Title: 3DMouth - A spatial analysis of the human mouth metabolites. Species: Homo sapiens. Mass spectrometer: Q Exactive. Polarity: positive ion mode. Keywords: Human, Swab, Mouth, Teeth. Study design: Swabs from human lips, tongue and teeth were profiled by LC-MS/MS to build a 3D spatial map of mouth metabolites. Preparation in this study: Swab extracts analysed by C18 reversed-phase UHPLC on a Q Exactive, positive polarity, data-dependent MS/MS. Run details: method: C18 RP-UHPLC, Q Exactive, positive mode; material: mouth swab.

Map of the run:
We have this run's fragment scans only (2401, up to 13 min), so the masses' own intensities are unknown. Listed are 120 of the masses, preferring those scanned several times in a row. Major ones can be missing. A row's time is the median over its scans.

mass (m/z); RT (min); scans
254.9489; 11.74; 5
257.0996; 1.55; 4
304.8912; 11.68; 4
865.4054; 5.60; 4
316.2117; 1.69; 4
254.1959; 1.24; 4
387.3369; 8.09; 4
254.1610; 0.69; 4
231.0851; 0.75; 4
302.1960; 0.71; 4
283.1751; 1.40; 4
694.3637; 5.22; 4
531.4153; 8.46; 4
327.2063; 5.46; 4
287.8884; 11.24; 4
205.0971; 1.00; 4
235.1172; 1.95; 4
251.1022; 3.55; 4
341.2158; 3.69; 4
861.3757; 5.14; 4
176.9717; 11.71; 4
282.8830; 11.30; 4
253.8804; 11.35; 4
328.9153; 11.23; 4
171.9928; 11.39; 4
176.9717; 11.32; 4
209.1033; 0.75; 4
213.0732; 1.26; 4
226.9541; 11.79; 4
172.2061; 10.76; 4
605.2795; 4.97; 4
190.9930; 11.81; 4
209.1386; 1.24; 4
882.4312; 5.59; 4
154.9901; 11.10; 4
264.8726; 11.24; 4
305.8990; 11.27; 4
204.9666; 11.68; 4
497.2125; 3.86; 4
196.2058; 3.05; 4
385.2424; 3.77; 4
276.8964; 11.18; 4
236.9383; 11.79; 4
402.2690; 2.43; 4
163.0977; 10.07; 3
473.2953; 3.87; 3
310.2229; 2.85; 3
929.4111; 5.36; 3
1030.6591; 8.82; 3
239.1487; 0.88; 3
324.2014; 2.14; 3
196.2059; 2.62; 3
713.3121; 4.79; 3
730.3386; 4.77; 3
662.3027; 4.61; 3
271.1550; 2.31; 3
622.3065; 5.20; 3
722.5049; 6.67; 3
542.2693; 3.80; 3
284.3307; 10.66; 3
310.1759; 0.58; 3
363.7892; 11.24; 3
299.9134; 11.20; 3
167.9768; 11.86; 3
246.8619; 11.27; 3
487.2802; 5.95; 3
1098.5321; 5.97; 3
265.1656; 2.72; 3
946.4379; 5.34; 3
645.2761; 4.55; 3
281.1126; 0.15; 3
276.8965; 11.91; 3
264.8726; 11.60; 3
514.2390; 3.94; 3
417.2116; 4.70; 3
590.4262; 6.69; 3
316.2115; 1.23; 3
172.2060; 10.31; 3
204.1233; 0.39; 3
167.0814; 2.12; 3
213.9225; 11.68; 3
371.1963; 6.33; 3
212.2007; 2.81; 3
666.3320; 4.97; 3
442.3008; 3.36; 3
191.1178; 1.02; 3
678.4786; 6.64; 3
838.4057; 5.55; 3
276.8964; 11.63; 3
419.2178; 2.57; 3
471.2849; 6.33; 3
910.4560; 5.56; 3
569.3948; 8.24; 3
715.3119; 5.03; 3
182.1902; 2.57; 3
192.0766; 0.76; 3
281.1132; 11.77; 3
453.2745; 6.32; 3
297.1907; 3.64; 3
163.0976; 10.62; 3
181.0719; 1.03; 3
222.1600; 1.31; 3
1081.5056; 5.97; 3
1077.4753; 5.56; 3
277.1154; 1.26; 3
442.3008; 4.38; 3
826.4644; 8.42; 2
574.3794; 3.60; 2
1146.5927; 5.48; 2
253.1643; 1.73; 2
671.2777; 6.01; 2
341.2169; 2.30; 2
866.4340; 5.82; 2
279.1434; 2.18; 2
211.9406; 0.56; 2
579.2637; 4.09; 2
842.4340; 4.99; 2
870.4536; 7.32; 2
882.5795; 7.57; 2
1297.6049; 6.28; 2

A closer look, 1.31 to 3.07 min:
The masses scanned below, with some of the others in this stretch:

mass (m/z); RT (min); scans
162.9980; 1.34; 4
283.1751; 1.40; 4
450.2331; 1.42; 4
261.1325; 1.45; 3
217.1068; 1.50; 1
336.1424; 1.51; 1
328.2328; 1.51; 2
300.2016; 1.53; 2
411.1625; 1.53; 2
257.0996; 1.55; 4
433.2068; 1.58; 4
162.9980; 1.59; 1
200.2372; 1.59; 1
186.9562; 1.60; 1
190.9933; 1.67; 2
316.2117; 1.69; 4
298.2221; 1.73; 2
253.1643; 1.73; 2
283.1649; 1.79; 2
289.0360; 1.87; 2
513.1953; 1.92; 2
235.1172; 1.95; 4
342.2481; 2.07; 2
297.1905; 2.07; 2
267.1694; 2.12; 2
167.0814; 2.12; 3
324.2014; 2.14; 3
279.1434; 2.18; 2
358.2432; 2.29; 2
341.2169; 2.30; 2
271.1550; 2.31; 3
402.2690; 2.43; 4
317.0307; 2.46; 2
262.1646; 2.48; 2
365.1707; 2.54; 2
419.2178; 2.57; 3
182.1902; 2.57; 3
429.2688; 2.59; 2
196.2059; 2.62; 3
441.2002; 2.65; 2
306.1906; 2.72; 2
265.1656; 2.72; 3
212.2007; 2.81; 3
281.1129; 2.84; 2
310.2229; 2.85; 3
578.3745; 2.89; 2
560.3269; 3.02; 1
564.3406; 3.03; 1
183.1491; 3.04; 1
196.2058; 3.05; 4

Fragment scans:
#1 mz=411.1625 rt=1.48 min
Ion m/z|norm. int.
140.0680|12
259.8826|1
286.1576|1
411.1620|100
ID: Ion formula C18H28NaO9+; adduct and structure open. Another ion of the same compound would help confirm this.

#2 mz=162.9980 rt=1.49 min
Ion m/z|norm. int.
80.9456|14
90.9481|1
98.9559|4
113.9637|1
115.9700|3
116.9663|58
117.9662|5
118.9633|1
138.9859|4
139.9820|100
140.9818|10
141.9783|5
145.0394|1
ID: Likely inorganic or metal-containing ion. Confidence 0.80.

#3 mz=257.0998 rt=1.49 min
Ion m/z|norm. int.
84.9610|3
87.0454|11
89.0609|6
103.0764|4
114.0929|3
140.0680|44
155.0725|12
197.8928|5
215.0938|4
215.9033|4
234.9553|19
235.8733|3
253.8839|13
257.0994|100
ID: Best ion formula, uncertain: C10H18NaO6+. Another ion of the same compound would help confirm this.

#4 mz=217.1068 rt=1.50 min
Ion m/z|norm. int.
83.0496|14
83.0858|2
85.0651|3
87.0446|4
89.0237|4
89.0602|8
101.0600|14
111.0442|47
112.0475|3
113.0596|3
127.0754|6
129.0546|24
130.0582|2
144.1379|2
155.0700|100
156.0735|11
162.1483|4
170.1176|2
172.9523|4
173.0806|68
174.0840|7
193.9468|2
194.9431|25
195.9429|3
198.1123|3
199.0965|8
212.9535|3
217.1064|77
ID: Best ion formula, uncertain: C10H17O5+. Confidence 0.86.
Peak formulas, by exact mass: m/z 217.1064 C10H17O5+ (precursor); m/z 199.0965 C10H15O4+ (H2O lost); m/z 129.0546 C6H9O3+ (C4H8O2 lost); m/z 127.0754 C7H11O2+ (C3H6O3 lost); m/z 111.0442 C6H7O2+; m/z 101.0600 C5H9O2+; m/z 89.0602 C4H9O2+; m/z 89.0237 C3H5O3+; m/z 87.0446 C4H7O2+; m/z 83.0496 C5H7O+

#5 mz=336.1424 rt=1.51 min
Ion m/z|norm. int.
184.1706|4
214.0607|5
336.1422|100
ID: Best ion formula, uncertain: C16H19N5NaO2+. A better scan would help confirm this. Confidence 0.73.

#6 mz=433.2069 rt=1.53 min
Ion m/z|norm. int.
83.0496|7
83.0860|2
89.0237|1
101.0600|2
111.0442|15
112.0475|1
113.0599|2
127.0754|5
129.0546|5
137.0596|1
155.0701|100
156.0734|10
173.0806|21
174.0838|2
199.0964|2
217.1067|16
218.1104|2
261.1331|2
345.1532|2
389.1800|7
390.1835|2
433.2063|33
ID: [M+H]+ of C20H32O10; best candidate, uncertain: 1,4,7,14,17,20-hexaoxacyclohexacosane-8,13,21,26-tetrone, O=C1CCCCC(=O)OCCOCCOC(=O)CCCCC(=O)OCCOCCO1. Confidence 0.67. Class: Carboxylic acids and derivatives.
Peak formulas, by exact mass: m/z 433.2063 C20H33O10+ (precursor); m/z 389.1800 C18H29O9+ (C2H4O lost); m/z 217.1067 C10H17O5+; m/z 129.0546 C6H9O3+; m/z 127.0754 C7H11O2+; m/z 111.0442 C6H7O2+; m/z 83.0496 C5H7O+
Candidates for C20H32O10 [M+H]+, with the chance of each: 0.67 1,4,7,14,17,20-hexaoxacyclohexacosane-8,13,21,26-tetrone, O=C1CCCCC(=O)OCCOCCOC(=O)CCCCC(=O)OCCOCCO1; 0.33 none of these

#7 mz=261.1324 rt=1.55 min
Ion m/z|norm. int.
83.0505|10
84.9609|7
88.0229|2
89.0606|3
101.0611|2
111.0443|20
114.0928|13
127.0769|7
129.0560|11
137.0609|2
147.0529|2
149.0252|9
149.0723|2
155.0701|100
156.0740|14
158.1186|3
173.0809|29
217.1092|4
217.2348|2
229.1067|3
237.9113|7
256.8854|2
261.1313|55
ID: Probably not a sample metabolite as such: magnesium adduct ion, MgC12H19N3O2+. Confidence 0.65.

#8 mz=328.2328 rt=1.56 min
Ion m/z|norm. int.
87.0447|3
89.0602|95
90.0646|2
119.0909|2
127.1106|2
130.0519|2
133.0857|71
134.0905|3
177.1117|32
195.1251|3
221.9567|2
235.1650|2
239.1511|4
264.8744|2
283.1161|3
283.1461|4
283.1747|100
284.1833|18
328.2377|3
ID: [M+NH4]+ of C14H30O7; best candidate, uncertain: CCOCCOCCOCCOCCOCCOCCO. Confidence 0.62. Class: Organooxygen compounds.
Peak formulas, by exact mass: m/z 283.1747 C12H27O7+ (C2H7N lost); m/z 239.1511 C10H23O6+ (C4H11NO lost); m/z 177.1117 C8H17O4+; m/z 89.0602 C4H9O2+
Candidates for C14H30O7 [M+NH4]+, with the chance of each: 0.62 CCOCCOCCOCCOCCOCCOCCO; 0.38 none of these

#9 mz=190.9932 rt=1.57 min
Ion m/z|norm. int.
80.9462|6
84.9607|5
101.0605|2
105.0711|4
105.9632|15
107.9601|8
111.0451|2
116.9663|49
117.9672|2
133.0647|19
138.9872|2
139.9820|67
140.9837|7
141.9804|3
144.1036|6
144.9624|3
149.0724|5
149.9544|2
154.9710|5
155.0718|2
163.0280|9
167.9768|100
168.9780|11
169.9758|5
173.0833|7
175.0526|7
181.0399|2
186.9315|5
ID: Likely inorganic or metal-containing ion. Confidence 0.80.

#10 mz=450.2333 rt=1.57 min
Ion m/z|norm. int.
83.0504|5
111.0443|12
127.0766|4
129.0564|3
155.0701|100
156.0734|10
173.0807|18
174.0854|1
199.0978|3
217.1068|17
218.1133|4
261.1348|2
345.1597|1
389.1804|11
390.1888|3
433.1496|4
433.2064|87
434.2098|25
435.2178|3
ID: [M+NH4]+ of C20H32O10, probably 1,4,7,14,17,20-hexaoxacyclohexacosane-8,13,21,26-tetrone, O=C1CCCCC(=O)OCCOCCOC(=O)CCCCC(=O)OCCOCCO1. Confidence 0.74. Class: Carboxylic acids and derivatives.
Peak formulas, by exact mass: m/z 433.2064 C20H33O10+ (NH3 lost); m/z 389.1804 C18H29O9+ (C2H7NO lost); m/z 217.1068 C10H17O5+; m/z 111.0443 C6H7O2+; m/z 83.0504 C5H7O+
Candidates for C20H32O10 [M+NH4]+, with the chance of each: 0.74 1,4,7,14,17,20-hexaoxacyclohexacosane-8,13,21,26-tetrone, O=C1CCCCC(=O)OCCOCCOC(=O)CCCCC(=O)OCCOCCO1; 0.26 none of these

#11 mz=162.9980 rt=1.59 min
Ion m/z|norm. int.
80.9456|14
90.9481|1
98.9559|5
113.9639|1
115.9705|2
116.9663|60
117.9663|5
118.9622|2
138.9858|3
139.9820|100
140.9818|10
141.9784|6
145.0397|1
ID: Likely inorganic or metal-containing ion. Confidence 0.80.

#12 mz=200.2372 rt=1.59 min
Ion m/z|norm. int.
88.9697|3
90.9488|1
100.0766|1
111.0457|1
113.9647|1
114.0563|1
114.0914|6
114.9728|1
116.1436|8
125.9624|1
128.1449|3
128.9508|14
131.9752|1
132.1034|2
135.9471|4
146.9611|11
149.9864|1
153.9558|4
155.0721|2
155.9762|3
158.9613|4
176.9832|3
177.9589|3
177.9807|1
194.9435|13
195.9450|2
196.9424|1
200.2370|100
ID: Best ion formula, uncertain: C13H30N+. A better scan would help confirm this.

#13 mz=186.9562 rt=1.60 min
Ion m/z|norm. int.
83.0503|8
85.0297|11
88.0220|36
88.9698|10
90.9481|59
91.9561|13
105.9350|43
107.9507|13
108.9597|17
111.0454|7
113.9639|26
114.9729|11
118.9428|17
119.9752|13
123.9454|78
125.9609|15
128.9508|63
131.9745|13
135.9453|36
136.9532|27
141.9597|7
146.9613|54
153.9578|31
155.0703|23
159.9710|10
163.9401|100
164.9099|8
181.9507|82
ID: Likely inorganic or metal-containing ion. Confidence 0.80.

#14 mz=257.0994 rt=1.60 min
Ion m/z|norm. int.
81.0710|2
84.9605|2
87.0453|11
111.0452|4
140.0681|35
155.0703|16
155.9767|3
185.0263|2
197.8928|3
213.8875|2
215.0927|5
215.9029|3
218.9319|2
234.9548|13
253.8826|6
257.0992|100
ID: Ion formula C10H18NaO6+; adduct and structure open. Another ion of the same compound would help confirm this.

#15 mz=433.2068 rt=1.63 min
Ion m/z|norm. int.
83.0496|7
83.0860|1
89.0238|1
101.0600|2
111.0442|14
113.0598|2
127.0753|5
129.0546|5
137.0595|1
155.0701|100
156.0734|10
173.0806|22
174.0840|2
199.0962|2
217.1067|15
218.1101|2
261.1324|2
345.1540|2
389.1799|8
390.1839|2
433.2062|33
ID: [M+H]+ of C20H32O10; best candidate, uncertain: 1,4,7,14,17,20-hexaoxacyclohexacosane-8,13,21,26-tetrone, O=C1CCCCC(=O)OCCOCCOC(=O)CCCCC(=O)OCCOCCO1. Confidence 0.67. Class: Carboxylic acids and derivatives.
Peak formulas, by exact mass: m/z 433.2062 C20H33O10+ (precursor); m/z 389.1799 C18H29O9+ (C2H4O lost); m/z 217.1067 C10H17O5+; m/z 129.0546 C6H9O3+; m/z 127.0753 C7H11O2+; m/z 111.0442 C6H7O2+; m/z 83.0496 C5H7O+
Candidates for C20H32O10 [M+H]+, with the chance of each: 0.67 1,4,7,14,17,20-hexaoxacyclohexacosane-8,13,21,26-tetrone, O=C1CCCCC(=O)OCCOCCOC(=O)CCCCC(=O)OCCOCCO1; 0.33 none of these

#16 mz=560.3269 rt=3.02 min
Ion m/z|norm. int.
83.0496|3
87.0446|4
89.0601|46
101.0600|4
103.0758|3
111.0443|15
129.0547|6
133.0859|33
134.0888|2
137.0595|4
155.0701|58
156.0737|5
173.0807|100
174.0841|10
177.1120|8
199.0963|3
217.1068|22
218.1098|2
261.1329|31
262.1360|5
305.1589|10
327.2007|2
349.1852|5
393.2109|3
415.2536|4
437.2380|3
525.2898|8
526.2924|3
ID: [M+NH4]+ of C24H46O13; a weak lead is O=C(O)CCCCC(=O)OCCOCCOCCOCCOCCOCCOCCOCCOCCO or something close to it. Confidence 0.51.
Peak formulas, by exact mass: m/z 525.2898 C24H45O12+ (H2O + NH3 lost); m/z 415.2536 C18H39O10+; m/z 305.1589 C14H25O7+; m/z 261.1329 C12H21O6+; m/z 217.1068 C10H17O5+; m/z 177.1120 C8H17O4+; m/z 129.0547 C6H9O3+; m/z 111.0443 C6H7O2+; m/z 101.0600 C5H9O2+; m/z 89.0601 C4H9O2+
Candidates for C24H46O13 [M+NH4]+, with the chance of each: 0.41 O=C(O)CCCCC(=O)OCCOCCOCCOCCOCCOCCOCCOCCOCCO; 0.59 none of these

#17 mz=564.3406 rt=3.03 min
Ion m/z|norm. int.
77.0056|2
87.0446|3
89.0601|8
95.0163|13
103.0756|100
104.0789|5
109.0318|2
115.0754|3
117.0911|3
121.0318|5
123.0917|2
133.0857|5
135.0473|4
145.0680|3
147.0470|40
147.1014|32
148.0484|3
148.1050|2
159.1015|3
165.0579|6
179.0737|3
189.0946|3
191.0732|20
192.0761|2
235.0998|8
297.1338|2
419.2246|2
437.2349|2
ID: Best ion formula, uncertain: C24H54NO11S+. Confidence 0.86.
Peak formulas, by exact mass: m/z 235.0998 C10H19O4S+; m/z 191.0732 C8H15O3S+; m/z 165.0579 C6H13O3S+; m/z 147.1014 C7H15O3+; m/z 147.0470 C6H11O2S+; m/z 135.0473 C5H11O2S+; m/z 121.0318 C4H9O2S+; m/z 103.0756 C5H11O2+; m/z 95.0163 C2H7O2S+; m/z 89.0601 C4H9O2+

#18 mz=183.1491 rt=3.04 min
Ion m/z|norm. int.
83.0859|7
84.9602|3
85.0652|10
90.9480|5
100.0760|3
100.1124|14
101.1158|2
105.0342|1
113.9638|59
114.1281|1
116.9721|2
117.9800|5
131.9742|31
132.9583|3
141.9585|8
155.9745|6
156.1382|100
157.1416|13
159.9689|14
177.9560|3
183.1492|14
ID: Ion C10H19N2O+, likely [M+H]+ of C10H18N2O; structure open. A better scan would help confirm this. Confidence 0.85.
Peak formulas, by exact mass: m/z 183.1492 C10H19N2O+ (precursor); m/z 156.1382 C9H18NO+ (HCN lost); m/z 100.1124 C6H14N+ (C4H5NO lost); m/z 85.0652 C5H9O+ (C5H10N2 lost); m/z 83.0859 C6H11+

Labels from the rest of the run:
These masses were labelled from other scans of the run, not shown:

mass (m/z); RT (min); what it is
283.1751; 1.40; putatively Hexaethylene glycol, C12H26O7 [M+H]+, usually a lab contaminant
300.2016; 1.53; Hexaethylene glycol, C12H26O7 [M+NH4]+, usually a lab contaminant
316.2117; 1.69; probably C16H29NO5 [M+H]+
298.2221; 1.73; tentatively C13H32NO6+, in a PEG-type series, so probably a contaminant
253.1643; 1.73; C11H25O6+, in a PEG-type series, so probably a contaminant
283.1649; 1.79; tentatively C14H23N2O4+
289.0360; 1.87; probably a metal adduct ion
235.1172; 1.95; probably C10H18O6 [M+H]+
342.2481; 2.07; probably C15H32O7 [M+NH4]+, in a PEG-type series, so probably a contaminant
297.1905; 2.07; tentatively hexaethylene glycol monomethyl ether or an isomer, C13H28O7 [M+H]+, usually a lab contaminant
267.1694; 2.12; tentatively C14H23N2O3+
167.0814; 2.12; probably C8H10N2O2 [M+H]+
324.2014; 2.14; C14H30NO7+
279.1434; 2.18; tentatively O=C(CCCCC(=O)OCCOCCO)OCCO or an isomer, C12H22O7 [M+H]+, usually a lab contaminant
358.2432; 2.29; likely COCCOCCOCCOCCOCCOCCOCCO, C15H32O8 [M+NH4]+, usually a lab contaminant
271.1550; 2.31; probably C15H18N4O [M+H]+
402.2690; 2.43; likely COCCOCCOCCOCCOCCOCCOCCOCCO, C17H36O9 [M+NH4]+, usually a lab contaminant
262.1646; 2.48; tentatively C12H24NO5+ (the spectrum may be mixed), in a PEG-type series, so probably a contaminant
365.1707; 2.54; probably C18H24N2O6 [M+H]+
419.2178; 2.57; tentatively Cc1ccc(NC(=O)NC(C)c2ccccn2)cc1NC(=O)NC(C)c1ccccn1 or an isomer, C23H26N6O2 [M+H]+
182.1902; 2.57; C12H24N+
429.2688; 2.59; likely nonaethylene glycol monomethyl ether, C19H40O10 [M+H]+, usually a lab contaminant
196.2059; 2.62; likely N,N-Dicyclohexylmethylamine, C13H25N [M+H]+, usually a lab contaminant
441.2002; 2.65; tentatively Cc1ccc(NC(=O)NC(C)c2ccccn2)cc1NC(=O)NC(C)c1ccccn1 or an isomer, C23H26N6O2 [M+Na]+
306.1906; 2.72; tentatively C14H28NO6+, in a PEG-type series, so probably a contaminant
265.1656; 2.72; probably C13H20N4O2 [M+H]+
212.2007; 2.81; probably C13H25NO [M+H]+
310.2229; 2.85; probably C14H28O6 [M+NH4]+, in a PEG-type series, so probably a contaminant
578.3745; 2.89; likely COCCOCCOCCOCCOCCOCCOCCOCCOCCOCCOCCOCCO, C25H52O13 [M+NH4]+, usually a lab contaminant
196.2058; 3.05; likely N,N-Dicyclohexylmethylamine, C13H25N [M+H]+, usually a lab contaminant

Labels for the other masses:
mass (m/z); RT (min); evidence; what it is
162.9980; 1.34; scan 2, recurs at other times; probably an inorganic or metal-containing ion (perhaps background, or a peak's tail)
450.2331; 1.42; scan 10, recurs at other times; likely 1,4,7,14,17,20-hexaoxacyclohexacosane-8,13,21,26-tetrone, C20H32O10 [M+NH4]+, usually a lab contaminant (perhaps background, or a peak's tail)
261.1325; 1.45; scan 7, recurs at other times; probably a magnesium adduct ion (perhaps background, or a peak's tail)
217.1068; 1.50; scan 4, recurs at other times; tentatively C10H17O5+ (perhaps background, or a peak's tail)
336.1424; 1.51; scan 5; tentatively C16H19N5NaO2+
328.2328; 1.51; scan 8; tentatively CCOCCOCCOCCOCCOCCOCCO, C14H30O7 [M+NH4]+, usually a lab contaminant
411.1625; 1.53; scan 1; probably C18H28NaO9+
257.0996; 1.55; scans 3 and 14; tentatively C10H18NaO6+
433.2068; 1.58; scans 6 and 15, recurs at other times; tentatively 1,4,7,14,17,20-hexaoxacyclohexacosane-8,13,21,26-tetrone, C20H32O10 [M+H]+, usually a lab contaminant (perhaps background, or a peak's tail)
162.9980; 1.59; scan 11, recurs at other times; probably an inorganic or metal-containing ion (perhaps background, or a peak's tail)
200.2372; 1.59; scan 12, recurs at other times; tentatively C13H30N+ (perhaps background, or a peak's tail)
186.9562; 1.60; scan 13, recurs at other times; probably an inorganic or metal-containing ion (perhaps background, or a peak's tail)
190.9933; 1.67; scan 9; probably an inorganic or metal-containing ion
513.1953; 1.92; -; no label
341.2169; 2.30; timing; probably [M+H]+ of the molecule that gives 358.2432 (likely COCCOCCOCCOCCOCCOCCOCCO), usually a lab contaminant
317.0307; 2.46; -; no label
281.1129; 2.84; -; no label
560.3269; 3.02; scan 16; tentatively O=C(O)CCCCC(=O)OCCOCCOCCOCCOCCOCCOCCOCCOCCO or an isomer, C24H46O13 [M+NH4]+, usually a lab contaminant
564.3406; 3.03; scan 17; tentatively C24H54NO11S+, in a PEG-type series, so probably a contaminant
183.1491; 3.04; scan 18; probably C10H18N2O [M+H]+

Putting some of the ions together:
- At 2.29 min, 2 masses probably come from one molecule, likely COCCOCCOCCOCCOCCOCCOCCO (C15H32O8), usually a lab contaminant: 358.2432 [M+NH4]+ and 341.2169 [M+H]+.